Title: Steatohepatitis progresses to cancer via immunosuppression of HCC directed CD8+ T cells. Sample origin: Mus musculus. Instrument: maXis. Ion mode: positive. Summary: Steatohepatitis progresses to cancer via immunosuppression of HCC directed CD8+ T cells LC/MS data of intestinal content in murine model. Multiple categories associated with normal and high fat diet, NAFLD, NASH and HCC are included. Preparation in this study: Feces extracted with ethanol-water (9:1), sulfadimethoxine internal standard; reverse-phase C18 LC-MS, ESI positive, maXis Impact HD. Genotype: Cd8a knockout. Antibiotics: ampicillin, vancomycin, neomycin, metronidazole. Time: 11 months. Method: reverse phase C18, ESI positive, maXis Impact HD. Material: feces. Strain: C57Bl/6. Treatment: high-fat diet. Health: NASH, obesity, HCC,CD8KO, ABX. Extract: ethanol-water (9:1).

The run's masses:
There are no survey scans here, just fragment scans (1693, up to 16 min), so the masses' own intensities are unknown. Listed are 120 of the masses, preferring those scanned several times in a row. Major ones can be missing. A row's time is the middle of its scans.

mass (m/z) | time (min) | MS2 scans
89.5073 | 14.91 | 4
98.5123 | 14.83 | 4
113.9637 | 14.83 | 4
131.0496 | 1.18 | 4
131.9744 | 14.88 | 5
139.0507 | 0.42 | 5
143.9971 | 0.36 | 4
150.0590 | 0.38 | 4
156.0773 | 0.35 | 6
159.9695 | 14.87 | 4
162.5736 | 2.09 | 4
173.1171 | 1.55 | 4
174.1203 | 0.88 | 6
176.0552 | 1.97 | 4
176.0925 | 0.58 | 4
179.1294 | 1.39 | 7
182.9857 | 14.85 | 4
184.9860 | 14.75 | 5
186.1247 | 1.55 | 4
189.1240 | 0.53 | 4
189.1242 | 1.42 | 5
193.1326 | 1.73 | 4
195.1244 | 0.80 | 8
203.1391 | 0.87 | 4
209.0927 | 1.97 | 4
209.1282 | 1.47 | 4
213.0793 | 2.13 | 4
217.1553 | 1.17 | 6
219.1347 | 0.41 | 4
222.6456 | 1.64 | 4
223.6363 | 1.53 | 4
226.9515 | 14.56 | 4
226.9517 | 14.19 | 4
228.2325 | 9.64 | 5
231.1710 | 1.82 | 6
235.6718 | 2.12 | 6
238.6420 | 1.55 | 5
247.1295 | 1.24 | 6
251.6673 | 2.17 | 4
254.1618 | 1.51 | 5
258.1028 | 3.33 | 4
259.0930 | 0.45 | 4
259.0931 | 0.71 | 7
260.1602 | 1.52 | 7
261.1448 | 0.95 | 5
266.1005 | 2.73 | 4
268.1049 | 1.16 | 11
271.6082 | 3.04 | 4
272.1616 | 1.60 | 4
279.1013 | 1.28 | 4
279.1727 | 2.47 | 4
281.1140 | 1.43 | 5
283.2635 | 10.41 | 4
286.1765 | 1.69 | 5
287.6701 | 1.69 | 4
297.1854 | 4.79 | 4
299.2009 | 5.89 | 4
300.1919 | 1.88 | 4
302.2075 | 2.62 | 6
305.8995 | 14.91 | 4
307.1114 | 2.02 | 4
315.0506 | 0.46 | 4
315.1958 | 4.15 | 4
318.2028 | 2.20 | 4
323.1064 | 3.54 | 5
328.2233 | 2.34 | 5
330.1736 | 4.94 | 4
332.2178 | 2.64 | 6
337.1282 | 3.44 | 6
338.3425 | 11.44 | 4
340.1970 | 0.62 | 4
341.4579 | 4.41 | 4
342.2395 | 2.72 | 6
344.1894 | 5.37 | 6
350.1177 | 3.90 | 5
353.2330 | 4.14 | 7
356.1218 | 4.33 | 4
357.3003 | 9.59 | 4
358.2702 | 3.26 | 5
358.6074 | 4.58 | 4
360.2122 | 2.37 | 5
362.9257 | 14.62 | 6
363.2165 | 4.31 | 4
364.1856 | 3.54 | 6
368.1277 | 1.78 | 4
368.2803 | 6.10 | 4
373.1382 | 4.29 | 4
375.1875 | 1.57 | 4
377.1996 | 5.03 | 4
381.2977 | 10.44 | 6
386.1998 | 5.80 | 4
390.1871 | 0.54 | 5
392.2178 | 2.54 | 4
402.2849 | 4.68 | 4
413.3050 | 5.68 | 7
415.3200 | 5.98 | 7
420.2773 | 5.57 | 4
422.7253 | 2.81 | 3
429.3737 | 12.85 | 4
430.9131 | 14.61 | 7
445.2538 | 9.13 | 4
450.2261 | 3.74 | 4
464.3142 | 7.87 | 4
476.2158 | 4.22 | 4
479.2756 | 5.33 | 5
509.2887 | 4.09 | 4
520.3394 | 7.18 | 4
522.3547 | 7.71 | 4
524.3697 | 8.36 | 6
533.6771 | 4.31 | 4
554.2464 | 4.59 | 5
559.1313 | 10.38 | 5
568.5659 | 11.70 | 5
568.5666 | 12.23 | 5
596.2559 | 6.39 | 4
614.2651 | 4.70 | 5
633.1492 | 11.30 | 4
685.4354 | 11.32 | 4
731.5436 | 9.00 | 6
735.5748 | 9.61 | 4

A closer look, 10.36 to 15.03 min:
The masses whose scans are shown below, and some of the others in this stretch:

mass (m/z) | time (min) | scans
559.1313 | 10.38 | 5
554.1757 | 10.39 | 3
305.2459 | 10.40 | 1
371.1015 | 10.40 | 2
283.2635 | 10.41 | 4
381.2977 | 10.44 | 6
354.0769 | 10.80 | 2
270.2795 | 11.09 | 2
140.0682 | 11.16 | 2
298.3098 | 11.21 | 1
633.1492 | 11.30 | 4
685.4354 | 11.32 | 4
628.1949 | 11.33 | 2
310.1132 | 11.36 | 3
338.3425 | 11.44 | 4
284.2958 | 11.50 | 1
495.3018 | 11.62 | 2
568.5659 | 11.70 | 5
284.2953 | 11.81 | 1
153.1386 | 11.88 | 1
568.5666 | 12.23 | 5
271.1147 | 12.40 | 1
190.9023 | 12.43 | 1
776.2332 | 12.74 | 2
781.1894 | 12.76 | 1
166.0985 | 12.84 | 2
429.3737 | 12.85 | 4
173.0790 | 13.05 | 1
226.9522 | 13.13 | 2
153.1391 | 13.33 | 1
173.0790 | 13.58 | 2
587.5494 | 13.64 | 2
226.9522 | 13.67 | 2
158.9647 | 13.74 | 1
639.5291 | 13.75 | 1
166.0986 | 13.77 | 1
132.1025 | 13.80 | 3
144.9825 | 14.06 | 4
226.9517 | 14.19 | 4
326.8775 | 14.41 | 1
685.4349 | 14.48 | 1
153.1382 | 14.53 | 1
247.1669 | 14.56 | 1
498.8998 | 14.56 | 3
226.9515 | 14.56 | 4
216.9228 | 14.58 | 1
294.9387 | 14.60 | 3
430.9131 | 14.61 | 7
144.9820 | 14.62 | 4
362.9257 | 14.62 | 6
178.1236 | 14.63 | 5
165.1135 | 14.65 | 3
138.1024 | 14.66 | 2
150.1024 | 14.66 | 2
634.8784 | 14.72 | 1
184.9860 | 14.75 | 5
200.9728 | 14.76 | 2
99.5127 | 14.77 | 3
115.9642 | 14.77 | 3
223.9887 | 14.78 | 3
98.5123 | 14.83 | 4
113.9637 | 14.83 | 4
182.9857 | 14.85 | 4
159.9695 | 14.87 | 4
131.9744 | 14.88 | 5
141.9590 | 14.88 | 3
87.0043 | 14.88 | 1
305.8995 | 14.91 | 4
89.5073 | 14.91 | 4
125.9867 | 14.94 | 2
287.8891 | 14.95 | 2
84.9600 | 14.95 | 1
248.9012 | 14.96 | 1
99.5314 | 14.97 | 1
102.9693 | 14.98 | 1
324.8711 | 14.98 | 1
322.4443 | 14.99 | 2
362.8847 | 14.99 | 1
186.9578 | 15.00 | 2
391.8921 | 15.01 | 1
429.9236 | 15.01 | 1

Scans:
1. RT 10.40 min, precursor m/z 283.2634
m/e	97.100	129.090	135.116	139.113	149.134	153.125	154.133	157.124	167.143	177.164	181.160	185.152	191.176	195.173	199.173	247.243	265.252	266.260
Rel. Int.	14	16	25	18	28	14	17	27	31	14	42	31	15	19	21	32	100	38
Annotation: C18H35O2+; most likely C18H34O2 as [M+H]+. No structure assigned.

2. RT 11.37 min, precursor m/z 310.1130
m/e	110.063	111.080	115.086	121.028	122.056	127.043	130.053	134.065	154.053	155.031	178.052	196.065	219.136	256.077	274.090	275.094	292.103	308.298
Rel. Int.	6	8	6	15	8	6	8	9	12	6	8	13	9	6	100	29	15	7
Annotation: C11H20NO9+; most likely C11H19NO9 as [M+H]+. No structure assigned.
Candidates for C11H19NO9 [M+H]+, with the chance of each: N-acetylneuraminate, CC(=O)NC1C(O)CC(O)(C(=O)O)OC1C(O)C(O)CO, p=0.25 | Aceneuramic acid, CC(=O)NC(C(O)CC(=O)C(=O)O)C(O)C(O)C(O)CO, p=0.16 | CC(=O)NC(C(O)C(O)CO)C1OC(O)(C(=O)O)CC1O, p=0.07 | CC(=O)NC1C(O)CC2(OC1C(O)C(O)CO)OC2(O)O, p=0.07 | not listed, p=0.45

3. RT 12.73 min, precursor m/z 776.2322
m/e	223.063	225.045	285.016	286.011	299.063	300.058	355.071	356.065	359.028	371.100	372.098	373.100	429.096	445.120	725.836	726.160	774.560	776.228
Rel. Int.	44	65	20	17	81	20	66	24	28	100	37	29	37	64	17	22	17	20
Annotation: Likely siloxane background ion. A better scan would help confirm this.

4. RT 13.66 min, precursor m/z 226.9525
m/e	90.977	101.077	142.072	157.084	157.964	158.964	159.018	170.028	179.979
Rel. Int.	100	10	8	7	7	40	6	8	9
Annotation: Likely salt cluster ion.

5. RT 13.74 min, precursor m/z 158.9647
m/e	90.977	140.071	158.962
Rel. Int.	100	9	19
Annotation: Likely salt cluster ion. A better scan would help confirm this.

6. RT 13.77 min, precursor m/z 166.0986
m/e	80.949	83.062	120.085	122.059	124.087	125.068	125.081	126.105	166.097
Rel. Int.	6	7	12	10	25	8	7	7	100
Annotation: Mass differences fit C2H2O to 124.087. Best ion formula, uncertain: C8H12N3O+. A better scan would help confirm this.

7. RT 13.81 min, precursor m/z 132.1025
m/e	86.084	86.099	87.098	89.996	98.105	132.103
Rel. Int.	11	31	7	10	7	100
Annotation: Ion formula C6H14NO2+; adduct and structure open.

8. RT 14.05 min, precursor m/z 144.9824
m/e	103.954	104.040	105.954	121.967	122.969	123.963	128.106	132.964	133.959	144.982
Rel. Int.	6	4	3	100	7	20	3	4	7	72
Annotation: Likely inorganic or metal-containing ion.

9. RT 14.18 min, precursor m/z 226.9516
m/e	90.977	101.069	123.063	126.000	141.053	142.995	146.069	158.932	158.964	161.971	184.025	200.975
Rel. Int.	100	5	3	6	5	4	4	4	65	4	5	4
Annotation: Likely salt cluster ion.

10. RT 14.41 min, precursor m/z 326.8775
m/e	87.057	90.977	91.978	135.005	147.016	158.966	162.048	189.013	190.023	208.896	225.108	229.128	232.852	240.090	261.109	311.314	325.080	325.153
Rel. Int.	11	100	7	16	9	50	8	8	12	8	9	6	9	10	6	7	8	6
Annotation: Likely inorganic or metal-containing ion. A better scan would help confirm this.

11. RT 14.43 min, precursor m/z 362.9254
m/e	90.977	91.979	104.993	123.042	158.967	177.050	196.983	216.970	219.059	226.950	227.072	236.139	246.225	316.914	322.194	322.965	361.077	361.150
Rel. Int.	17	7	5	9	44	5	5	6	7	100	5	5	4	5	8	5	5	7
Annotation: Likely salt cluster ion.

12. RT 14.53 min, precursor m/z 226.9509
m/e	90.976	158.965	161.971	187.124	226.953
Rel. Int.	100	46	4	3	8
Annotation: Likely salt cluster ion. A better scan would help confirm this.

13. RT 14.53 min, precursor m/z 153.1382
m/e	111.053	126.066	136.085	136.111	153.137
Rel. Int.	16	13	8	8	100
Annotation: Mass differences fit NH3 to 136.111. Ion formula C9H17N2+; adduct and structure open. A better scan would help confirm this.

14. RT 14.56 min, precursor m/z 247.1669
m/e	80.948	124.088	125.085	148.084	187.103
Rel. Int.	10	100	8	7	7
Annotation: Best ion formula, uncertain: C12H19N6+. A better scan would help confirm this.

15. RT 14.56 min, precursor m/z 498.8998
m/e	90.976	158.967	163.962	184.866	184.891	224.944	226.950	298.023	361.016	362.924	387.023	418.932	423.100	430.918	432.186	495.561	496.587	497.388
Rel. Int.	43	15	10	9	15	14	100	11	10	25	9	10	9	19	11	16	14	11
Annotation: Likely salt cluster ion. A better scan would help confirm this.

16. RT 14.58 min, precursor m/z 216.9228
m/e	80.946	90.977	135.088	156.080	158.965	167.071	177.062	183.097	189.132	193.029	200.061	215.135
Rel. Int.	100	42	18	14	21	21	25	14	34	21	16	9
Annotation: Best ion formula, uncertain: C5H4Cl3O3+. A better scan would help confirm this. Much of the strong signal is not assigned to this ion.

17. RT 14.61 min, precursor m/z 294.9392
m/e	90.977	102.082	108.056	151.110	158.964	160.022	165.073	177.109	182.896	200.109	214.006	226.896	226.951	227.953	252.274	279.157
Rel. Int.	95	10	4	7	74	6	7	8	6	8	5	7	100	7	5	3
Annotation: Likely salt cluster ion.

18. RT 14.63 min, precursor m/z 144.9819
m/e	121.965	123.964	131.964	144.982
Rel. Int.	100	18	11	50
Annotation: Likely inorganic or metal-containing ion.

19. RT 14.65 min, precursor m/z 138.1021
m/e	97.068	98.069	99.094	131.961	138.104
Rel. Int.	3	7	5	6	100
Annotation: Best ion formula, uncertain: C7H12N3+.

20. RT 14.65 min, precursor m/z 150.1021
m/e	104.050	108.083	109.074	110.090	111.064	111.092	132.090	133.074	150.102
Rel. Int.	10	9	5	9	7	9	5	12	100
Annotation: Best ion formula, uncertain: C8H12N3+.

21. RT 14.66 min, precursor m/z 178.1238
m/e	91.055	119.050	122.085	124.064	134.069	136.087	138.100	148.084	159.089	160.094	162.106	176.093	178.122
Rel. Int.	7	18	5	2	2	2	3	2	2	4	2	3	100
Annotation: Mass differences fit C3H9N to 119.050. Best ion formula, uncertain: C11H16NO+.

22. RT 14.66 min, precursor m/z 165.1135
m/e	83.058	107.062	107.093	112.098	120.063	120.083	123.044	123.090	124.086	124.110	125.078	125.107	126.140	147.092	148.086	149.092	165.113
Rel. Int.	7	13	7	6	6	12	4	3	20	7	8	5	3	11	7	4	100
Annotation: Mass differences fit NH3 to 148.086. Best ion formula, uncertain: C8H13N4+.

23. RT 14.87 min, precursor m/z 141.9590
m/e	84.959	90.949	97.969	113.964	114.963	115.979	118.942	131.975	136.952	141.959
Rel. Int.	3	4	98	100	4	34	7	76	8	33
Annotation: Likely inorganic or metal-containing ion.

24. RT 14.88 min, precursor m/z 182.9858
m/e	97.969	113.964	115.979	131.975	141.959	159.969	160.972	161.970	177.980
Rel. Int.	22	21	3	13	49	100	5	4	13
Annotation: Likely inorganic or metal-containing ion.

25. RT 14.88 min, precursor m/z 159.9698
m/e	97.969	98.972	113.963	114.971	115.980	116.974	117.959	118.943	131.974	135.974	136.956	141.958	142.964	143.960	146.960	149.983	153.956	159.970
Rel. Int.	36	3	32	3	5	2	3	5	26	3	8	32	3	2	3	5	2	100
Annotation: Likely inorganic or metal-containing ion.

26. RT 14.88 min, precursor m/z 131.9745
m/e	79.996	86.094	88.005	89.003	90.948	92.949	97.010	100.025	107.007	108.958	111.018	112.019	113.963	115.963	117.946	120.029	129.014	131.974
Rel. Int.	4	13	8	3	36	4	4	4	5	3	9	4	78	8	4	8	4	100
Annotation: Likely inorganic or metal-containing ion.

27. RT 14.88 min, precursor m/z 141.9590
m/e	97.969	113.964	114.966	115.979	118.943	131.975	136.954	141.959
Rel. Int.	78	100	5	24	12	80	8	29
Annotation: Likely inorganic or metal-containing ion.

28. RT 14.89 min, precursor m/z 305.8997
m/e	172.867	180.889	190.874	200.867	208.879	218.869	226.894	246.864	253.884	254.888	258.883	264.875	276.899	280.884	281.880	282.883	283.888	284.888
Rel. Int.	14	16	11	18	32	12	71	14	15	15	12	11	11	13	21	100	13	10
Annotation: Likely inorganic or metal-containing ion. A better scan would help confirm this.

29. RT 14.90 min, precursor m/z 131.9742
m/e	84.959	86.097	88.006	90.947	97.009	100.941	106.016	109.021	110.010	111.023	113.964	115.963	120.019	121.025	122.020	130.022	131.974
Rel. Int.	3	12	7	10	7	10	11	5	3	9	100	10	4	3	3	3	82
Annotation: Likely inorganic or metal-containing ion.

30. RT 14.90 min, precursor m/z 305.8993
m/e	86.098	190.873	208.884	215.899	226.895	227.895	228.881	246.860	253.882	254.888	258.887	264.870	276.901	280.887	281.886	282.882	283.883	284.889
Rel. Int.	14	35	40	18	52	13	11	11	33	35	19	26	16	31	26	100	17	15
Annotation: Likely inorganic or metal-containing ion. A better scan would help confirm this.

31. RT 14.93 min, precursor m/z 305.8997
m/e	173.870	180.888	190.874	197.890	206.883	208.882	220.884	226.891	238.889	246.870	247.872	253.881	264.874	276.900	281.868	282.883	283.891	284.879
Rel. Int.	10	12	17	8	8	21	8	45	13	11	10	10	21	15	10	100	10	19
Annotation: Likely inorganic or metal-containing ion. A better scan would help confirm this.

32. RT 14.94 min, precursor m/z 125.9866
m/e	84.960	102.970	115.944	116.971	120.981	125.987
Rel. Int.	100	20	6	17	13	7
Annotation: Likely inorganic or metal-containing ion.

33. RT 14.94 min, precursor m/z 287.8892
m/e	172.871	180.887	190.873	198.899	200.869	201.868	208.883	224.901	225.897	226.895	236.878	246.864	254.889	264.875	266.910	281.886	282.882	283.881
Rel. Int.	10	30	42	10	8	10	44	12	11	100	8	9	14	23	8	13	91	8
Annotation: Likely inorganic or metal-containing ion.

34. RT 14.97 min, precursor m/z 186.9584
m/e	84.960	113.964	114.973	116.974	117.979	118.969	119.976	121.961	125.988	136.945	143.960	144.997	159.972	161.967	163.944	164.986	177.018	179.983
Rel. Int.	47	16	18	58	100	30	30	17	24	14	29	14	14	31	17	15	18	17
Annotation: Likely inorganic or metal-containing ion. A better scan would help confirm this.

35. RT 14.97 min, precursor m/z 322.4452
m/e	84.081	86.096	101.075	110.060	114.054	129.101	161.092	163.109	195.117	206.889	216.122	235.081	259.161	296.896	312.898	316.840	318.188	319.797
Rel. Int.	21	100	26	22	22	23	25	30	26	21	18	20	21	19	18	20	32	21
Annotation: Fragments with one fitting formula: 86.096 C5H12N+, 84.081 C5H10N+. Often a marker: 86.096 (leucine or isoleucine immonium), 84.081 (lysine or pipecolate immonium); isomers are possible.

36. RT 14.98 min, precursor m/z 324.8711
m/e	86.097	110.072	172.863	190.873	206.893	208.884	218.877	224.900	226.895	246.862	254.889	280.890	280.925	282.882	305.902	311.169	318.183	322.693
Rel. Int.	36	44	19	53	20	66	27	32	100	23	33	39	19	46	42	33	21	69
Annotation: Mass differences fit H3PO4 to 226.895. Fragments with one fitting formula: 86.097 C5H12N+. Often a marker: 86.097 (leucine or isoleucine immonium); isomers are possible.

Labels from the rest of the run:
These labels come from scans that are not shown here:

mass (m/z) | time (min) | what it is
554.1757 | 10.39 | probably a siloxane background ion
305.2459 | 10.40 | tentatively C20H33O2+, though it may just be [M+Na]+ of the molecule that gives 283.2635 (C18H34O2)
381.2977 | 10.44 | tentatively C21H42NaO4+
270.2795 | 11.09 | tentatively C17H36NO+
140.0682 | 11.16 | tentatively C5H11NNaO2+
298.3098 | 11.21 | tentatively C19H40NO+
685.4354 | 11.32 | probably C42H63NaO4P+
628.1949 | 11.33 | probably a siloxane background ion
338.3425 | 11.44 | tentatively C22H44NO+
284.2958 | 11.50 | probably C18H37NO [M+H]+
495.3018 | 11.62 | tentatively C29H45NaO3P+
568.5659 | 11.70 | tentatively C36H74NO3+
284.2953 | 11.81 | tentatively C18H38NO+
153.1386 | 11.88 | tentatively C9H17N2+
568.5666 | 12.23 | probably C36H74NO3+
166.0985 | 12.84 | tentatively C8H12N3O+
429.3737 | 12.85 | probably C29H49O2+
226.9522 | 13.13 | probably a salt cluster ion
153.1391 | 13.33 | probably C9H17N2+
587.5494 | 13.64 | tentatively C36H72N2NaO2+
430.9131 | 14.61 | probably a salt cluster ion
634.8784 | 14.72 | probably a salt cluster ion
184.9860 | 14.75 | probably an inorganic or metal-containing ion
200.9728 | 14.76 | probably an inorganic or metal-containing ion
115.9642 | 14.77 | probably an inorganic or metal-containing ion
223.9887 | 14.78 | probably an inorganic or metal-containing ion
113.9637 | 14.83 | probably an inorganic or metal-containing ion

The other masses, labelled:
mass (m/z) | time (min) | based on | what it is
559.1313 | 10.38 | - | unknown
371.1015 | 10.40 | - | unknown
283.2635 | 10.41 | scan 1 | probably C18H34O2 [M+H]+
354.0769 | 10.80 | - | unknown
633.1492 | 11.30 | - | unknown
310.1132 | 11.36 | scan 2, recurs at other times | probably C11H19NO9 [M+H]+ (perhaps background, or a peak's tail)
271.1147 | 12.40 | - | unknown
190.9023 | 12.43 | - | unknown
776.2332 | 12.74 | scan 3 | probably a siloxane background ion
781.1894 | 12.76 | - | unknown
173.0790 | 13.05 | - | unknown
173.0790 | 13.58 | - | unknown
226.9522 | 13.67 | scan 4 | probably a salt cluster ion
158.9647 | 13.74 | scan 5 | probably a salt cluster ion
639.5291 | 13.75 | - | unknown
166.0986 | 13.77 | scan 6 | tentatively C8H12N3O+
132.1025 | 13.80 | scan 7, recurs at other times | probably C6H14NO2+ (perhaps background, or a peak's tail)
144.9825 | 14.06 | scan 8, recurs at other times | probably an inorganic or metal-containing ion (perhaps background, or a peak's tail)
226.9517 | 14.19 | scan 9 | probably a salt cluster ion
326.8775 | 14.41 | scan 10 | probably an inorganic or metal-containing ion
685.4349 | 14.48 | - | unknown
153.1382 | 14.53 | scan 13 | probably C9H17N2+
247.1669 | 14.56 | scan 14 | tentatively C12H19N6+
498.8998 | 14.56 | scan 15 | probably a salt cluster ion
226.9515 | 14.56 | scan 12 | probably a salt cluster ion
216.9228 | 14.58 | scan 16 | tentatively C5H4Cl3O3+ (the spectrum may be mixed)
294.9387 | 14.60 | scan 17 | probably a salt cluster ion
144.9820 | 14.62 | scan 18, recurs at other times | probably an inorganic or metal-containing ion (perhaps background, or a peak's tail)
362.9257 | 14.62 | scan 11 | probably a salt cluster ion
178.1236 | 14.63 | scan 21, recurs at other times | tentatively C11H16NO+ (perhaps background, or a peak's tail)
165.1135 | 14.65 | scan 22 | tentatively C8H13N4+
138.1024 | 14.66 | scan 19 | tentatively C7H12N3+
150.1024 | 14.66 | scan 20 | tentatively C8H12N3+
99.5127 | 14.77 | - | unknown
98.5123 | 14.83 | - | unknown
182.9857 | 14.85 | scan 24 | probably an inorganic or metal-containing ion
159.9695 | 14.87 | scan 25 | probably an inorganic or metal-containing ion
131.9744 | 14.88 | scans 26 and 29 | probably an inorganic or metal-containing ion
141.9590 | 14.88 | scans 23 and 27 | probably an inorganic or metal-containing ion
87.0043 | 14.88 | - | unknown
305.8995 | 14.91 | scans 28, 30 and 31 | probably an inorganic or metal-containing ion
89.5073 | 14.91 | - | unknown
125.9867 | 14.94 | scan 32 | probably an inorganic or metal-containing ion
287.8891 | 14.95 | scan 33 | probably an inorganic or metal-containing ion
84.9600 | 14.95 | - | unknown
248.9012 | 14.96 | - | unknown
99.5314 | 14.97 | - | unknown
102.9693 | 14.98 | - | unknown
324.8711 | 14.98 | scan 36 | unknown
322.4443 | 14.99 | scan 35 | unknown
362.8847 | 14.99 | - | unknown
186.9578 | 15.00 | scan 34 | probably an inorganic or metal-containing ion
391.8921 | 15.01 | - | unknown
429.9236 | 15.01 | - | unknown